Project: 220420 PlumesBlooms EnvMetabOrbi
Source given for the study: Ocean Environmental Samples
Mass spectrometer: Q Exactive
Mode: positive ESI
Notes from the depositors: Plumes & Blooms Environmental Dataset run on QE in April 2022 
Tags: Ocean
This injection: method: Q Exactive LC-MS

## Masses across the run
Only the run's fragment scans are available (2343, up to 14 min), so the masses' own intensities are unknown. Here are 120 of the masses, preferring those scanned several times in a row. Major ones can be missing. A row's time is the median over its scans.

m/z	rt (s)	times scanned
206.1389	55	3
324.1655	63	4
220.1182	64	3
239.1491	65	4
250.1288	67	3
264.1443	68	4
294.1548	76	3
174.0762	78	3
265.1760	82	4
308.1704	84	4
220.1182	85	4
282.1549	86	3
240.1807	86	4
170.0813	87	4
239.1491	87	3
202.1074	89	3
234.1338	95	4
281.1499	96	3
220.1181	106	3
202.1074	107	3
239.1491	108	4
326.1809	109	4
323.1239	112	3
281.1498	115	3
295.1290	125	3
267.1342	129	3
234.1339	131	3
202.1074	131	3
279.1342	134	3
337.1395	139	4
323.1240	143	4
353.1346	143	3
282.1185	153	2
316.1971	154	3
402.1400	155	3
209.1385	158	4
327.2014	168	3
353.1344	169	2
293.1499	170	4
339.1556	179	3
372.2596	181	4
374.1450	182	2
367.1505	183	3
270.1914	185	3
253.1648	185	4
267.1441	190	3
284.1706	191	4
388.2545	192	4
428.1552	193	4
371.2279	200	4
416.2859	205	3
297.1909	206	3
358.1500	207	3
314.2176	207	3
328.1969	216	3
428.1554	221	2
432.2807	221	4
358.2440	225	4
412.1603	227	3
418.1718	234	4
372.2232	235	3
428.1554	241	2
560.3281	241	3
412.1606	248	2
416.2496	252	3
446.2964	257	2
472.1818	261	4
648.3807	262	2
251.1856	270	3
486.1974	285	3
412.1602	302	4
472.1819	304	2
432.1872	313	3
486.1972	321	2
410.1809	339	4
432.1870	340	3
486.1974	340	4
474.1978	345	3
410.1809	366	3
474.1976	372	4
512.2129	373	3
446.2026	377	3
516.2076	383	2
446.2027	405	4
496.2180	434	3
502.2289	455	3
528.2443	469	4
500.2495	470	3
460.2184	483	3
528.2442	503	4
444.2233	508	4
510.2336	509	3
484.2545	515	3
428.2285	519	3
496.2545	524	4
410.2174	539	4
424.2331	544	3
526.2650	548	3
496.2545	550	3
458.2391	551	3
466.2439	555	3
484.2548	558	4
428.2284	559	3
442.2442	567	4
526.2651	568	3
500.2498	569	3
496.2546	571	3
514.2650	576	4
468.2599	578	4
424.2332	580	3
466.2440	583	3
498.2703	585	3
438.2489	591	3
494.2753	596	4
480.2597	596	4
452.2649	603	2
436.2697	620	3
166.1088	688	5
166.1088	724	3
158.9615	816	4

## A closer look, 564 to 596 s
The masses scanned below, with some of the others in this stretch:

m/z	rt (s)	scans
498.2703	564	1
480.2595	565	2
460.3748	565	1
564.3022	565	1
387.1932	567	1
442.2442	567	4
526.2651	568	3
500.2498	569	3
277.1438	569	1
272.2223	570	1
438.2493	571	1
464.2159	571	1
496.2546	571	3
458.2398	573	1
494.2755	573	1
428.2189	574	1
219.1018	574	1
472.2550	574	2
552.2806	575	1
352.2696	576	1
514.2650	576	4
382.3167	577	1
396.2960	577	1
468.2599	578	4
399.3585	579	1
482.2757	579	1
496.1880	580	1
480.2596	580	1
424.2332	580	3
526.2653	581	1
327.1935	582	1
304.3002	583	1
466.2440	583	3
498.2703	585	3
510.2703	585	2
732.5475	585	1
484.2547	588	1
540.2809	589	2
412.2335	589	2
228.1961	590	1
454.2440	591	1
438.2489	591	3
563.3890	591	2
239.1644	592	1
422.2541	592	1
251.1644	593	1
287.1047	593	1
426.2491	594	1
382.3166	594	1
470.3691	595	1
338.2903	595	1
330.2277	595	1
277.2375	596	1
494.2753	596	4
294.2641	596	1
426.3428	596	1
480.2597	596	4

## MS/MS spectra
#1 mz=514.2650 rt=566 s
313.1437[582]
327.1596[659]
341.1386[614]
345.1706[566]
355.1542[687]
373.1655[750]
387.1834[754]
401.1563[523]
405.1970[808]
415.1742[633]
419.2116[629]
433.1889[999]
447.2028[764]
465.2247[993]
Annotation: Ion formula C25H40NO10+; adduct and structure open. Another ion of the same compound would help confirm this.

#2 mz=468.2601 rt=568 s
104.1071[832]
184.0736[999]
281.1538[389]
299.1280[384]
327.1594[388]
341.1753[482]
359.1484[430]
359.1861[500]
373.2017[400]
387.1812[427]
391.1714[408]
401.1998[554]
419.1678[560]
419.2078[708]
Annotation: Low-mass fragments fit 104.1071 C5H14NO+.

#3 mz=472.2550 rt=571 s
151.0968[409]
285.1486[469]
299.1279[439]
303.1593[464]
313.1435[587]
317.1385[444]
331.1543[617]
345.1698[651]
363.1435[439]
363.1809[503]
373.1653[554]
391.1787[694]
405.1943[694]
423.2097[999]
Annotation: Ion formula C23H38NO9+; adduct and structure open.

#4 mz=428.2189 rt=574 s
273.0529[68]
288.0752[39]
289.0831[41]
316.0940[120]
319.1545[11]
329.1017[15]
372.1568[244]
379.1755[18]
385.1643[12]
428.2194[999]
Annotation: Tentative formulas, best first: C21H35NO6P+, score 0.08. Neutral losses: C4H8 to 372.1568.

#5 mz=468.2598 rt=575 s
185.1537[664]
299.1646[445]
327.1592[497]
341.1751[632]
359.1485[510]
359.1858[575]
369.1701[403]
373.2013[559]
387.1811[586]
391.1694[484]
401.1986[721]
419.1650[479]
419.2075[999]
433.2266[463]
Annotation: Ion formula C24H38NO8+; adduct and structure open.

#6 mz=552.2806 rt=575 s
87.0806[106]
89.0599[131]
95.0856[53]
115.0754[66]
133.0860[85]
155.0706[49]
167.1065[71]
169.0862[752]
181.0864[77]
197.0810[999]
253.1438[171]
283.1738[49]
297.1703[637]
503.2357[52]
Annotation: Ion formula probably C28H42NO10+. Estimated probability 0.84.
Assigned peaks: 87.0806 C5H11O+; 89.0599 C4H9O2+; 95.0856 C7H11+; 115.0754 C6H11O2+; 133.0860 C6H13O3+; 155.0706 C8H11O3+; 167.1065 C10H15O2+; 169.0862 C9H13O3+; 181.0864 C10H13O3+; 197.0810 C10H13O4+; 253.1438 C14H21O4+; 297.1703 C16H25O5+

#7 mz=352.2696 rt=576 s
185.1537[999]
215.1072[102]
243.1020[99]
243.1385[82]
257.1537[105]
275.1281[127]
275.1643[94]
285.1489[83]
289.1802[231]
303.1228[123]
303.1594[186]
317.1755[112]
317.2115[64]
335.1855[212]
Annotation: Ion formula probably C17H38NO6+. Some main peaks are unassigned, so the spectrum may be mixed.

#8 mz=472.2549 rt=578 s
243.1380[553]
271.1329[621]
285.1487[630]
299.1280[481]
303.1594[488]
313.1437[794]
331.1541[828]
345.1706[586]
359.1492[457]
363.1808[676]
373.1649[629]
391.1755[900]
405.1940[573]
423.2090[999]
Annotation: Ion formula C23H38NO9+; adduct and structure open.

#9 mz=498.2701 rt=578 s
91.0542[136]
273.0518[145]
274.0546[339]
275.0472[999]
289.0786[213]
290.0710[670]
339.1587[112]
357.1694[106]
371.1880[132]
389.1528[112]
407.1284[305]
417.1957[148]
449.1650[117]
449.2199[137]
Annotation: Ion formula probably C25H40NO9+. Some main peaks are unassigned, so the spectrum may be mixed.

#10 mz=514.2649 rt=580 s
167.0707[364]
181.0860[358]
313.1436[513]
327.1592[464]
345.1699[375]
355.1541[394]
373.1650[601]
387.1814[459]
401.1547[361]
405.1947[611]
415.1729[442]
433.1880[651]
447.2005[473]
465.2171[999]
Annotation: Ion formula probably C25H40NO10+. This scan alone may not settle the call.

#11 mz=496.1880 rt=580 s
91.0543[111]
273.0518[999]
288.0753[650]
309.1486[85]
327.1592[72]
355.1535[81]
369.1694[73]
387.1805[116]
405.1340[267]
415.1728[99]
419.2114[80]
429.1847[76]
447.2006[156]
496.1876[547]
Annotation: Tentative formulas, best first: C27H31NO6P+, score 0.13. Low-mass fragments fit 91.0543 C7H7+.

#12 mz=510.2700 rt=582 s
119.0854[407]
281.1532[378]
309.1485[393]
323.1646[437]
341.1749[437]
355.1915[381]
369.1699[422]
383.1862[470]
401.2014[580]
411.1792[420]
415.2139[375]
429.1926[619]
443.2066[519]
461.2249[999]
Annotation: C26H40NO9+; most likely C26H36O9 as [M+NH4]+. No structure assigned. Estimated probability 0.95.
Assigned peaks: 119.0854 C9H11+; 383.1862 C23H27O5+; 429.1926 C24H29O7+; 443.2066 C25H31O7+

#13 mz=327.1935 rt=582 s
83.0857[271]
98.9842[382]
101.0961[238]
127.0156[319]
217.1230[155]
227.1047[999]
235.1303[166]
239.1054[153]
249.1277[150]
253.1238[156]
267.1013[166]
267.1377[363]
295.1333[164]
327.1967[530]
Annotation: Low-mass fragments fit 101.0961 C6H13O+, 83.0857 C6H11+.

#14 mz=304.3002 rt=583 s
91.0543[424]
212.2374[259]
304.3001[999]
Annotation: Benzododecinium, CCCCCCCCCCCC[N+](C)(C)Cc1ccccc1 or a close isomer (C21H38N, [M]+). Estimated probability 0.97. Likely class: Benzene and substituted derivatives.
Assigned peaks: 91.0543 C7H7+; 212.2374 C14H30N+; 304.3001 C21H38N+ (precursor)

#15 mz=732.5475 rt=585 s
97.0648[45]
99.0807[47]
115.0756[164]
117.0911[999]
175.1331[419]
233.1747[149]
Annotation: [M+NH4]+ of C36H74O13; best candidate, uncertain: PPG (12), CC(O)COC(C)COC(C)COC(C)COC(C)COC(C)COC(C)COC(C)COC(C)COC(C)COC(C)COC(C)CO. Estimated probability 0.67. Likely class: Organooxygen compounds.
Chance of each structure for C36H74O13 [M+NH4]+: 0.67 PPG (12), CC(O)COC(C)COC(C)COC(C)COC(C)COC(C)COC(C)COC(C)COC(C)COC(C)COC(C)COC(C)CO; 0.05 OCCCOCCCOCCCOCCCOCCCOCCCOCCCOCCCOCCCOCCCOCCCOCCCO; 0.28 none of these
Assigned peaks: 97.0648 C6H9O+; 99.0807 C6H11O+; 115.0756 C6H11O2+; 117.0911 C6H13O2+; 175.1331 C9H19O3+; 233.1747 C12H25O4+

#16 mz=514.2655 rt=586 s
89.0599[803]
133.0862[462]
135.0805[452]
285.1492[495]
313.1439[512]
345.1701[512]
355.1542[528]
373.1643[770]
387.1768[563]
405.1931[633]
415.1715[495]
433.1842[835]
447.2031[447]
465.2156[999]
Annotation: C25H40NO10+; most likely C25H36O10 as [M+NH4]+. No structure assigned.

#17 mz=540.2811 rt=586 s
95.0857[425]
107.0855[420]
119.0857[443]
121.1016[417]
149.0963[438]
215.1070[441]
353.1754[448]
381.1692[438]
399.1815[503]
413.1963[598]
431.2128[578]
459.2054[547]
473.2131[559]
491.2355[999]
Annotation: Ion formula probably C27H42NO10+. Estimated probability 0.53.
Assigned peaks: 95.0857 C7H11+; 107.0855 C8H11+; 119.0857 C9H11+; 121.1016 C9H13+; 149.0963 C10H13O+; 215.1070 C14H15O2+; 413.1963 C24H29O6+

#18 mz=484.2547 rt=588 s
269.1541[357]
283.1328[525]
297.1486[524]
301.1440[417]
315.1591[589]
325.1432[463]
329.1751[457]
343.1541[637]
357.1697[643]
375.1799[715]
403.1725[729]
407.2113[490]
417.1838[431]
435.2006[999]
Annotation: C24H38NO9+; most likely C24H34O9 as [M+NH4]+. No structure assigned.

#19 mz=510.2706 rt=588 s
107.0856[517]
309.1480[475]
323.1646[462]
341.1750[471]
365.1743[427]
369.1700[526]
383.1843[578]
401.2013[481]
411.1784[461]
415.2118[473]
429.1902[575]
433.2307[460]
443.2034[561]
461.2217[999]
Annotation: Ion formula C26H40NO9+; adduct and structure open. Estimated probability 0.99.
Assigned peaks: 107.0856 C8H11+; 365.1743 C23H25O4+; 415.2118 C24H31O6+; 429.1902 C24H29O7+; 433.2307 C20H35NO9+•

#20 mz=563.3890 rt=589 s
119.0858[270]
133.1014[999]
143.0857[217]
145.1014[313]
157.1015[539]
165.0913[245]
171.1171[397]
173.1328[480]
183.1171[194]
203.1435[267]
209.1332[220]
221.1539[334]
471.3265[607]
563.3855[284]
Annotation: C40H51O2+; most likely C40H50O2 as [M+H]+. No structure assigned. Estimated probability 0.80.
Assigned peaks: 119.0858 C9H11+; 133.1014 C10H13+; 143.0857 C11H11+; 145.1014 C11H13+; 157.1015 C12H13+; 165.0913 C10H13O2+; 171.1171 C13H15+; 173.1328 C13H17+; 183.1171 C14H15+; 203.1435 C14H19O+; 209.1332 C16H17+; 221.1539 C14H21O2+; 471.3265 C33H43O2+; 563.3855 C40H51O2+ (precursor)

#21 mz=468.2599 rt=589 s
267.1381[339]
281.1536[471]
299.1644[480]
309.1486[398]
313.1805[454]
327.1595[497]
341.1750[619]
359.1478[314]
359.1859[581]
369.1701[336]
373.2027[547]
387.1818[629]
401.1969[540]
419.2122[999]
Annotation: C24H38NO8+; most likely C24H34O8 as [M+NH4]+. No structure assigned.

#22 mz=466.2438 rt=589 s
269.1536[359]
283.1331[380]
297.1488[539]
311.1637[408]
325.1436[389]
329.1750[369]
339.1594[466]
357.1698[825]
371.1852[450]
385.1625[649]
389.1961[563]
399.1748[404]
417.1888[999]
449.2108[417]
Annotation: Ion formula C24H36NO8+; adduct and structure open. Estimated probability 1.00.
Assigned peaks: 269.1536 C18H21O2+; 329.1750 C20H25O4+; 339.1594 C21H23O4+; 357.1698 C21H25O5+; 371.1852 C22H27O5+; 389.1961 C22H29O6+

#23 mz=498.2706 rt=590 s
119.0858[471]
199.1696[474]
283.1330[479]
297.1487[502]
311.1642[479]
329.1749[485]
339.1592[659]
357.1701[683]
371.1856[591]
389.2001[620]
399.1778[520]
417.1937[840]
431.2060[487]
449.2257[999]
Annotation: Ion formula probably C25H40NO9+. Estimated probability 0.56.
Assigned peaks: 119.0858 C9H11+; 199.1696 C12H23O2+; 371.1856 C22H27O5+; 431.2060 C24H31O7+

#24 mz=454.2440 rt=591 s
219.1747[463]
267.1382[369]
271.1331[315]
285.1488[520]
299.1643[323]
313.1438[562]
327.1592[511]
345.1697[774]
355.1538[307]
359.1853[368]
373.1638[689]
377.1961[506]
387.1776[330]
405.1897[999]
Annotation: C23H36NO8+; most likely C23H32O8 as [M+NH4]+. No structure assigned. Estimated probability 0.97.
Assigned peaks: 219.1747 C15H23O+; 327.1592 C20H23O4+; 345.1697 C20H25O5+; 355.1538 C21H23O5+; 359.1853 C21H27O5+; 373.1638 C21H25O6+; 377.1961 C21H29O6+

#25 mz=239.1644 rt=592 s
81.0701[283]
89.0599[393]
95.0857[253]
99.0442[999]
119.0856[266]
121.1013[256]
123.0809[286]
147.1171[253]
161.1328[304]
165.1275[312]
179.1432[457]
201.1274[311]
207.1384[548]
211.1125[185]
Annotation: C14H23O3+; most likely C14H22O3 as [M+H]+. No structure assigned. Estimated probability 0.83.
Assigned peaks: 81.0701 C6H9+; 95.0857 C7H11+; 99.0442 C5H7O2+; 119.0856 C9H11+; 121.1013 C9H13+; 123.0809 C8H11O+; 147.1171 C11H15+; 161.1328 C12H17+; 165.1275 C11H17O+; 179.1432 C12H19O+; 207.1384 C13H19O2+

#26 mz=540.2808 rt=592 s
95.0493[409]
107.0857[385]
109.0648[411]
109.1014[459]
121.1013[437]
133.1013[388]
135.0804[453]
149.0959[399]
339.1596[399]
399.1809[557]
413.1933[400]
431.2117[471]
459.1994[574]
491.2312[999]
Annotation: Ion formula probably C27H42NO10+. Estimated probability 0.53.
Assigned peaks: 95.0493 C6H7O+; 107.0857 C8H11+; 109.0648 C7H9O+; 109.1014 C8H13+; 121.1013 C9H13+; 133.1013 C10H13+; 135.0804 C9H11O+; 149.0959 C10H13O+

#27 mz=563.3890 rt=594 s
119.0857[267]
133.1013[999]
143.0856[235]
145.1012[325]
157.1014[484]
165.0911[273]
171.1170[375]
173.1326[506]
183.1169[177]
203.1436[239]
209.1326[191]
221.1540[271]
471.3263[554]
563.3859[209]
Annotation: C40H51O2+; most likely C40H50O2 as [M+H]+. No structure assigned. Estimated probability 0.80.
Assigned peaks: 119.0857 C9H11+; 133.1013 C10H13+; 143.0856 C11H11+; 145.1012 C11H13+; 157.1014 C12H13+; 165.0911 C10H13O2+; 171.1170 C13H15+; 173.1326 C13H17+; 183.1169 C14H15+; 203.1436 C14H19O+; 209.1326 C16H17+; 221.1540 C14H21O2+; 471.3263 C33H43O2+; 563.3859 C40H51O2+ (precursor)

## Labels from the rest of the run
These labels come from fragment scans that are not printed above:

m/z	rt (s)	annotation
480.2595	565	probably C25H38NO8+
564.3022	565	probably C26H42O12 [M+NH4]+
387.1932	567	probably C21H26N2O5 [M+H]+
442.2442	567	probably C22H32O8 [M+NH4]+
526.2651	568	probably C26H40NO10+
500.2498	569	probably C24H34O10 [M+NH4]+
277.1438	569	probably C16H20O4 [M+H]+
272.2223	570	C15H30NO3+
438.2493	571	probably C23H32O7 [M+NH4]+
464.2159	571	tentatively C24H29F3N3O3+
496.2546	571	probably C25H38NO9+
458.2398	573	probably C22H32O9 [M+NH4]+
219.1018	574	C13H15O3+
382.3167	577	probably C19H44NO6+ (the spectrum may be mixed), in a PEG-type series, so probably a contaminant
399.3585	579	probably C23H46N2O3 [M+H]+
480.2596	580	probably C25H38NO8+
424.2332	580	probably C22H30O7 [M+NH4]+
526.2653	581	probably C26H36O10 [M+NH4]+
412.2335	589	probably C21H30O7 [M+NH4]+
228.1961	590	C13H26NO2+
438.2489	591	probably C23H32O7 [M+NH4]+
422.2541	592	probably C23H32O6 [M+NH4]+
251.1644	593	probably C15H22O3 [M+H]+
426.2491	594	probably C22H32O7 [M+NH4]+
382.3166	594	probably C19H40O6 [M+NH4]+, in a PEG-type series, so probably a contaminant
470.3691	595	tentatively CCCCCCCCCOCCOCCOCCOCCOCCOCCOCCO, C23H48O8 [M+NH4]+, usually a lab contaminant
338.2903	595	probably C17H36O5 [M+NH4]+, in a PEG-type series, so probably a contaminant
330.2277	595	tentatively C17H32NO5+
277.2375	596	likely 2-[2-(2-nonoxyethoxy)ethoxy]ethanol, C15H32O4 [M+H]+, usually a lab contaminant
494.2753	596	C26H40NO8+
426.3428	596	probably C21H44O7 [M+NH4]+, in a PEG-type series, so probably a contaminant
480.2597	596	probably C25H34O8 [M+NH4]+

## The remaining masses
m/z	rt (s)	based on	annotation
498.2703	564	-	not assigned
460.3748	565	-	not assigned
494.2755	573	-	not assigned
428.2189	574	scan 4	not assigned
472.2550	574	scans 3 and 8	probably C23H38NO9+
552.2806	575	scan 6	tentatively C28H42NO10+
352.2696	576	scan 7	tentatively C17H38NO6+ (the spectrum may be mixed)
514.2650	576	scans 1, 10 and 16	probably C25H36O10 [M+NH4]+
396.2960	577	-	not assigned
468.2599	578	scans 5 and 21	probably C24H34O8 [M+NH4]+
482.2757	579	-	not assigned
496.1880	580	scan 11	not assigned
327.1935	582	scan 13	not assigned
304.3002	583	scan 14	Benzododecinium or an isomer, C21H38N [M]+, usually a lab contaminant
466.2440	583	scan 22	C24H36NO8+
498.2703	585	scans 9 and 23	tentatively C25H40NO9+ (the spectrum may be mixed)
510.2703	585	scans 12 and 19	probably C26H36O9 [M+NH4]+
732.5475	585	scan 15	tentatively PPG (12), C36H74O13 [M+NH4]+, usually a lab contaminant
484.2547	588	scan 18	probably C24H34O9 [M+NH4]+
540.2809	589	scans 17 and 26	tentatively C27H42NO10+
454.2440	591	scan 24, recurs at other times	probably C23H32O8 [M+NH4]+ (perhaps background, or a peak's tail)
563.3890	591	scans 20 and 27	probably C40H50O2 [M+H]+
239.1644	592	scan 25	probably C14H22O3 [M+H]+
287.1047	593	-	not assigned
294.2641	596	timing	probably [M+NH4]+ of the molecule that gives 277.2375 (likely 2-[2-(2-nonoxyethoxy)ethoxy]ethanol), usually a lab contaminant

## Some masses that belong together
- At 596 s, 2 masses probably come from one molecule, likely 2-[2-(2-nonoxyethoxy)ethoxy]ethanol (C15H32O4), usually a lab contaminant: 277.2375 [M+H]+ and 294.2641 [M+NH4]+.